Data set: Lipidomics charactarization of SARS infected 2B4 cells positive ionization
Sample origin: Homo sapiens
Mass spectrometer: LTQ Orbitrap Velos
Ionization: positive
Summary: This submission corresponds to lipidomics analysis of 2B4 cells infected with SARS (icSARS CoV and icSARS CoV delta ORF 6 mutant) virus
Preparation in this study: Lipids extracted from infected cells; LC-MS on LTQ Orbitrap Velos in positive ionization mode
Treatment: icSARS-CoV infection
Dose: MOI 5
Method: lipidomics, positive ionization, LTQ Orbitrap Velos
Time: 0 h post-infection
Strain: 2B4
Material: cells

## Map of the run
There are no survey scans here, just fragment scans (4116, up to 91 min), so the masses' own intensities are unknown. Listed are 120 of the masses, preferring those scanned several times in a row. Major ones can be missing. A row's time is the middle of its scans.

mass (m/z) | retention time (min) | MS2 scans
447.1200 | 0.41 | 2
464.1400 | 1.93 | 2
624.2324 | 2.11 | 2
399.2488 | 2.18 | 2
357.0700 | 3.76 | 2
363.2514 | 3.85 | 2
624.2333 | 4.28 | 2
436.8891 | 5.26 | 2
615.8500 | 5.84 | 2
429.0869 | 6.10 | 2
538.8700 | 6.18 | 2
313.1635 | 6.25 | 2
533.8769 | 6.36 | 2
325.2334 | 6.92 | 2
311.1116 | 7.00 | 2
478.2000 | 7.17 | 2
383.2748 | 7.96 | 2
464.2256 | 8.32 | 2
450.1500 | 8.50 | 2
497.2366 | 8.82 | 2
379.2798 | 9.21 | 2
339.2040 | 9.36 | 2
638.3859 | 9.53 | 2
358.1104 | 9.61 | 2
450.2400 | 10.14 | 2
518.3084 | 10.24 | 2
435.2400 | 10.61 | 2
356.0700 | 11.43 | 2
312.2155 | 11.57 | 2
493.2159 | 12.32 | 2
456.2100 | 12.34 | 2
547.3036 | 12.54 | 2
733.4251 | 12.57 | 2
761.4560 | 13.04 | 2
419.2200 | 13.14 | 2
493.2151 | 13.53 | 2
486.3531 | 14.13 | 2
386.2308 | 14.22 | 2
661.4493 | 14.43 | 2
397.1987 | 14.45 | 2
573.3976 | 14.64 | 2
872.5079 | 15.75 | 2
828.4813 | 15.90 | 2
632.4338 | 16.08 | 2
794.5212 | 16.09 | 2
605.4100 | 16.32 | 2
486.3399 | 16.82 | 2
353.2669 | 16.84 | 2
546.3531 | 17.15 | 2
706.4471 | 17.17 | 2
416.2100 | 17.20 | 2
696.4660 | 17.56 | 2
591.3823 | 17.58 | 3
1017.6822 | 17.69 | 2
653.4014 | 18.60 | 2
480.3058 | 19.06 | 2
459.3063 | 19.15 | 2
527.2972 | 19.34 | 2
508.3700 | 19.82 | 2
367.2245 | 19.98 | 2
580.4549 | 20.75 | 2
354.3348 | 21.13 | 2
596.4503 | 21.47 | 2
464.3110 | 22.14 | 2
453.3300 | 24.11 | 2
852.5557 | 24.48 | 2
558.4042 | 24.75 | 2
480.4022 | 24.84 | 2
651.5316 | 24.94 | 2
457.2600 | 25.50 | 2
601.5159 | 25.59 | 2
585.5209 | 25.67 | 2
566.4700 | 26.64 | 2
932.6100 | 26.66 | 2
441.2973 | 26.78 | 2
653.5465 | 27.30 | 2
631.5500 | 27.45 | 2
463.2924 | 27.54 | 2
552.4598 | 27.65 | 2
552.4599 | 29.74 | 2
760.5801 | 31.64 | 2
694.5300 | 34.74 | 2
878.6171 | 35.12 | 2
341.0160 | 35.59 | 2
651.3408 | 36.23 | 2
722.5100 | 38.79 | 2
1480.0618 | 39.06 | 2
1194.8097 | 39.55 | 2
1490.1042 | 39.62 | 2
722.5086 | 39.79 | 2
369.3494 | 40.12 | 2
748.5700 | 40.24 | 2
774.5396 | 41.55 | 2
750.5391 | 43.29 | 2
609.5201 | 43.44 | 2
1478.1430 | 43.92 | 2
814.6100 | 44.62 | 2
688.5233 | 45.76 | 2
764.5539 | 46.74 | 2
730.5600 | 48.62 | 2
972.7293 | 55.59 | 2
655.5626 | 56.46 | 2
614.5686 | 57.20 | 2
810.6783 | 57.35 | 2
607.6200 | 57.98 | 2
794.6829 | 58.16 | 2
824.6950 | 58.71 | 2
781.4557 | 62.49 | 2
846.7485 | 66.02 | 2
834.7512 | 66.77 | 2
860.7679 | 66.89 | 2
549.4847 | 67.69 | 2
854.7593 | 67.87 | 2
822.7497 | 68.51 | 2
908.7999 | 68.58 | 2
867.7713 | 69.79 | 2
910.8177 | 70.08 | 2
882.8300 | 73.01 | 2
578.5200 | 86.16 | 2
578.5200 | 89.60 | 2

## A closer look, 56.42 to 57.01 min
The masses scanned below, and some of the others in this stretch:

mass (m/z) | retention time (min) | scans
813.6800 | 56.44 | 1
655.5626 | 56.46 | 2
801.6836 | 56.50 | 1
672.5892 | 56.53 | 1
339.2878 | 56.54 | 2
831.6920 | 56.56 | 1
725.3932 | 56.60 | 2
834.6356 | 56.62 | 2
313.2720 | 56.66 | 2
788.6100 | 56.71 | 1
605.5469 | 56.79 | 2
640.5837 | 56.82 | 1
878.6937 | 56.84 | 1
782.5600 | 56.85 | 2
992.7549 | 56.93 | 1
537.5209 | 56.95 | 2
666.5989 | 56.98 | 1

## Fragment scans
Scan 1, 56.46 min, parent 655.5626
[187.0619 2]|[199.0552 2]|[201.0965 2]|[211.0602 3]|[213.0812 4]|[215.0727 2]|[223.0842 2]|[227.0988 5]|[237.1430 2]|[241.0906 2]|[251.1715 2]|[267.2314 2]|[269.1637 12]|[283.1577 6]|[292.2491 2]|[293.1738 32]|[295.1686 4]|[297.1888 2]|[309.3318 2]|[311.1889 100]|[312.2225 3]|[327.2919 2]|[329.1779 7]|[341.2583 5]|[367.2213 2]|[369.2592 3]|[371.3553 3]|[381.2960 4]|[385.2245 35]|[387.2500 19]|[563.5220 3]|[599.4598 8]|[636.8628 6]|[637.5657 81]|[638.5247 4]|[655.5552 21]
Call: The ion is C43H75O4+. A better scan would help confirm this. Some main peaks are unassigned, so the spectrum may be mixed.

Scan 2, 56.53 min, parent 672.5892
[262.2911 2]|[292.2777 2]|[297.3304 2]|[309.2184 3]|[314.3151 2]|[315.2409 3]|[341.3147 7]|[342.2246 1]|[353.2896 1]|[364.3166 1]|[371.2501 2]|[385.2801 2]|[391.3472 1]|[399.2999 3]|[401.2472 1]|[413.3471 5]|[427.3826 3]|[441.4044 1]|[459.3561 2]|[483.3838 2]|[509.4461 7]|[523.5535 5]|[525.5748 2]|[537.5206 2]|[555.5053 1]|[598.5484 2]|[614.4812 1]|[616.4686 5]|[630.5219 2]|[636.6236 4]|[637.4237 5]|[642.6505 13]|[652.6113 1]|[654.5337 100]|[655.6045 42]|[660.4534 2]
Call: Ion formula probably C43H78NO4+. This ion alone may not settle the call. Some main peaks are unassigned, so the spectrum may be mixed.

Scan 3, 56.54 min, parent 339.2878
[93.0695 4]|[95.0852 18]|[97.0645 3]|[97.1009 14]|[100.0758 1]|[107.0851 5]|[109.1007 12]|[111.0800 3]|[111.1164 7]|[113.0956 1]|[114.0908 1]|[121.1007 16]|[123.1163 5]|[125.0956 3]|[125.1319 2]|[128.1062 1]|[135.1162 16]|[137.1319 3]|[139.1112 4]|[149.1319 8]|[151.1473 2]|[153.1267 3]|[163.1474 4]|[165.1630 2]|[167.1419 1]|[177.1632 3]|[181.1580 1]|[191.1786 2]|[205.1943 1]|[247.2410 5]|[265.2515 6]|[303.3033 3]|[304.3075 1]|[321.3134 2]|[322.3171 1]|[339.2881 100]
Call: The ion is C21H39O3+.
Fragment ions: 339.2881 = C21H39O3+ precursor; 265.2515 = C18H33O+ (loss of C3H6O2); 247.2410 = C18H31+ (loss of C3H8O3); 205.1943 = C15H25+; 191.1786 = C14H23+; 181.1580 = C12H21O+; 177.1632 = C13H21+; 167.1419 = C11H19O+; 165.1630 = C12H21+; 163.1474 = C12H19+; 153.1267 = C10H17O+; 151.1473 = C11H19+; 149.1319 = C11H17+; 139.1112 = C9H15O+; 137.1319 = C10H17+; 135.1162 = C10H15+; 125.1319 = C9H17+; 125.0956 = C8H13O+; 123.1163 = C9H15+; 121.1007 = C9H13+; 111.1164 = C8H15+; 111.0800 = C7H11O+; 109.1007 = C8H13+; 107.0851 = C8H11+; 97.1009 = C7H13+; 97.0645 = C6H9O+; 95.0852 = C7H11+; 93.0695 = C7H9+

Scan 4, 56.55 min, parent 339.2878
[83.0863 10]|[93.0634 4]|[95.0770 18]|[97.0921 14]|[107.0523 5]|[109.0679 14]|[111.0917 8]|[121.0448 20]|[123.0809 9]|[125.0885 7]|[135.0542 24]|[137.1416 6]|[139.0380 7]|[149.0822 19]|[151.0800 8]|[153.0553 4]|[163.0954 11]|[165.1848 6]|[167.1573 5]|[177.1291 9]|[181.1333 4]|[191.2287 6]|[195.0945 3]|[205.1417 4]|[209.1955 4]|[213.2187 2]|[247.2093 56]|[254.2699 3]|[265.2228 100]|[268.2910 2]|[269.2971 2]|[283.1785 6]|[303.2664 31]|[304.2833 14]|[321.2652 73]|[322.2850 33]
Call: Ion formula probably C21H39O3+. A better scan would help confirm this. Some main peaks are unassigned, so the spectrum may be mixed.

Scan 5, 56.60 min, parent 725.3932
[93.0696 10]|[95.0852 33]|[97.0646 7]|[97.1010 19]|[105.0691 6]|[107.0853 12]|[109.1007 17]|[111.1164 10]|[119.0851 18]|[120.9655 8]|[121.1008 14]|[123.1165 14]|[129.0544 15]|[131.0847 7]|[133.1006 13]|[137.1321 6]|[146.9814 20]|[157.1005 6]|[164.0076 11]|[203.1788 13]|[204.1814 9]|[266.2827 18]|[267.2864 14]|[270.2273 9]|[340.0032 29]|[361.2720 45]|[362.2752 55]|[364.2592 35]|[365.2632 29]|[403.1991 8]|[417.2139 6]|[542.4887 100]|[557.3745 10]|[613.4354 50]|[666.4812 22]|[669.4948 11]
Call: By mass alone: 157.1005 C12H13+, 137.1321 C10H17+, 133.1006 C10H13+, 131.0847 C10H11+, 129.0544 C6H9O3+, 123.1165 C9H15+, 121.1008 C9H13+, 119.0851 C9H11+, 111.1164 C8H15+, 109.1007 C8H13+, 107.0853 C8H11+, 105.0691 C8H9+, 97.1010 C7H13+, 97.0646 C6H9O+, 95.0852 C7H11+, 93.0696 C7H9+.

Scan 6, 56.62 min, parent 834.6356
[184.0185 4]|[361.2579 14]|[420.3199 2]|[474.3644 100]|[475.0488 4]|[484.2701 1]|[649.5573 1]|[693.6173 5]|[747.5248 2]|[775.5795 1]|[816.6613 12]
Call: The ion is C49H89NO7P+. A better scan would help confirm this.

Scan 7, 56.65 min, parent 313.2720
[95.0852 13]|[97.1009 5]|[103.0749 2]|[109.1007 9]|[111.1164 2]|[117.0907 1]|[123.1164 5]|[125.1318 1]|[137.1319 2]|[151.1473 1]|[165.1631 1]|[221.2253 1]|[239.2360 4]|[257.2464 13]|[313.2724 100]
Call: The ion is C19H37O3+. Likely class: Glycerolipids.
Fragment ions: 313.2724 = C19H37O3+ precursor; 257.2464 = C16H33O2+ (loss of C3H4O); 239.2360 = C16H31O+ (loss of C3H6O2); 221.2253 = C16H29+ (loss of C3H8O3); 165.1631 = C12H21+; 151.1473 = C11H19+; 137.1319 = C10H17+; 125.1318 = C9H17+; 123.1164 = C9H15+; 117.0907 = C6H13O2+; 111.1164 = C8H15+; 109.1007 = C8H13+; 103.0749 = C5H11O2+; 97.1009 = C7H13+; 95.0852 = C7H11+

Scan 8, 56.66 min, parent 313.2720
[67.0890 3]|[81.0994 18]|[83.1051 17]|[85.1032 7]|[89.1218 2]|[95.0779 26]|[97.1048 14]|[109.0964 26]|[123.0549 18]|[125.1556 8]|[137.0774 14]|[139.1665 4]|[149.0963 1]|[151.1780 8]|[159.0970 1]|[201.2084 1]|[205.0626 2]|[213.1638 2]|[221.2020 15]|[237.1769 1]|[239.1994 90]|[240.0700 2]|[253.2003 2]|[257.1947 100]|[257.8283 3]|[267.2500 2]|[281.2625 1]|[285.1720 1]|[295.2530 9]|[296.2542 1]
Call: Ion formula probably C19H37O3+. Some main peaks are unassigned, so the spectrum may be mixed.

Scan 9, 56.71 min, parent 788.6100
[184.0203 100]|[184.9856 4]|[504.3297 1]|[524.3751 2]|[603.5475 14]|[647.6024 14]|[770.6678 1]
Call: Ion formula probably C44H87NO8P+. A better scan would help confirm this.

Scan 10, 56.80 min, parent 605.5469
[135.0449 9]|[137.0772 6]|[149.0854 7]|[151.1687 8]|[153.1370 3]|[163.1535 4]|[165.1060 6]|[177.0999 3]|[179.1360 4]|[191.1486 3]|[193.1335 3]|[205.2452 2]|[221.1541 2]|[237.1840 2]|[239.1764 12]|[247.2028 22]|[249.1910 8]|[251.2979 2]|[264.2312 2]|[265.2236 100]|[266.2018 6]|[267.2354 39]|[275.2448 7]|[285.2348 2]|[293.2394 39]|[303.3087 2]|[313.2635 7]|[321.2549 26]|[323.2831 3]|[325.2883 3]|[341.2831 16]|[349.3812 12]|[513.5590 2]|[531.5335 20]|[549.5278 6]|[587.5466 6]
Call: The ion is C39H73O4+. A better scan would help confirm this.

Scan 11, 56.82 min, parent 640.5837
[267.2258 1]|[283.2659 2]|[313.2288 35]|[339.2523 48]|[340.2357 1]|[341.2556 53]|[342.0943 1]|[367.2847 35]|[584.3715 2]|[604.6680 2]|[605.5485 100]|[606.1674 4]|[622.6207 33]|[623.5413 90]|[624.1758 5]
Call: The ion is C39H78NO5+. Likely class: Glycerolipids. A better scan would help confirm this.
Fragment ions: 605.5485 = C39H73O4+ (loss of H2O + NH3); 339.2523 = C20H35O4+

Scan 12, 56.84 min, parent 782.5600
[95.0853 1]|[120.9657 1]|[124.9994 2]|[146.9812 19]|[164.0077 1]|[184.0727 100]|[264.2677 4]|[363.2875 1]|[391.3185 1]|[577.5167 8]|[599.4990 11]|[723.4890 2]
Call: Ion formula probably C42H82NNaO8P+. Likely class: Glycerophospholipids.
Fragment ions: 146.9812 = C2H5NaO4P+

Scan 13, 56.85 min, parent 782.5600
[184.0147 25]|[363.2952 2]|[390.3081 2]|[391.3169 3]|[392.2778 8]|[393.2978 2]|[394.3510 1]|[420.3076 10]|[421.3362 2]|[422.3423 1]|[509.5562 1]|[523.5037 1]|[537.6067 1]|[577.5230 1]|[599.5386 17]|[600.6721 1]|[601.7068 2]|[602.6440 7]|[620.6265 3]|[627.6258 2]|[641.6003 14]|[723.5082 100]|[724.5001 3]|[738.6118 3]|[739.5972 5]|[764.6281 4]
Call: Ion formula probably C42H82NNaO8P+. A better scan would help confirm this. Some main peaks are unassigned, so the spectrum may be mixed.

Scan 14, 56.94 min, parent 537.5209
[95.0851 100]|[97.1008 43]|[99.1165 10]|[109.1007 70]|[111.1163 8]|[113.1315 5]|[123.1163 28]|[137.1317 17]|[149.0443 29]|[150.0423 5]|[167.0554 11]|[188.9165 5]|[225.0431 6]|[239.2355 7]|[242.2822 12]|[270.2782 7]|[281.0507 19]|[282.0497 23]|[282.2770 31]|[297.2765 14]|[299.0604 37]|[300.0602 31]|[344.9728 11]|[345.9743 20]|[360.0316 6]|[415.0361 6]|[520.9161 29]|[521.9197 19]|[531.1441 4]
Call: By mass alone: 137.1317 C10H17+, 123.1163 C9H15+, 111.1163 C8H15+, 109.1007 C8H13+, 99.1165 C7H15+, 97.1008 C7H13+, 95.0851 C7H11+.

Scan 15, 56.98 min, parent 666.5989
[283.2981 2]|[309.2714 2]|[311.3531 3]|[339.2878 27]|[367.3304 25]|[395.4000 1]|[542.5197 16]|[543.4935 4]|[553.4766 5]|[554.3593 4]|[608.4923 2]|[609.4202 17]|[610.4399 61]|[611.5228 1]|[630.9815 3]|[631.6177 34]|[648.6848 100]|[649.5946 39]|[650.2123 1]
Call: Ion formula probably C41H80NO5+. Some main peaks are unassigned, so the spectrum may be mixed.

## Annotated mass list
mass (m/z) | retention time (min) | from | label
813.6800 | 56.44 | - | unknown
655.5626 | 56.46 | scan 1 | probably C43H75O4+ (the spectrum may be mixed)
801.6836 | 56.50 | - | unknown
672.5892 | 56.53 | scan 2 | tentatively C43H78NO4+ (the spectrum may be mixed)
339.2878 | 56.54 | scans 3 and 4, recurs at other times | C21H39O3+ (perhaps background, or a peak's tail)
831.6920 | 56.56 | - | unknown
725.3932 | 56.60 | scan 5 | unknown
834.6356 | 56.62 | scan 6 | probably C49H89NO7P+
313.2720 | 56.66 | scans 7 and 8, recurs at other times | C19H37O3+ (perhaps background, or a peak's tail)
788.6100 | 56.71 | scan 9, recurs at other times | tentatively C44H87NO8P+ (perhaps background, or a peak's tail)
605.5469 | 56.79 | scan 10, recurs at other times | probably C39H73O4+ (perhaps background, or a peak's tail)
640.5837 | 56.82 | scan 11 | probably C39H78NO5+
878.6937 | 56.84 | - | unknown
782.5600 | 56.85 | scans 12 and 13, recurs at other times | tentatively C42H82NNaO8P+ (perhaps background, or a peak's tail)
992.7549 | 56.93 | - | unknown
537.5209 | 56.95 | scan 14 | unknown
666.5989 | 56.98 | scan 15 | tentatively C41H80NO5+ (the spectrum may be mixed)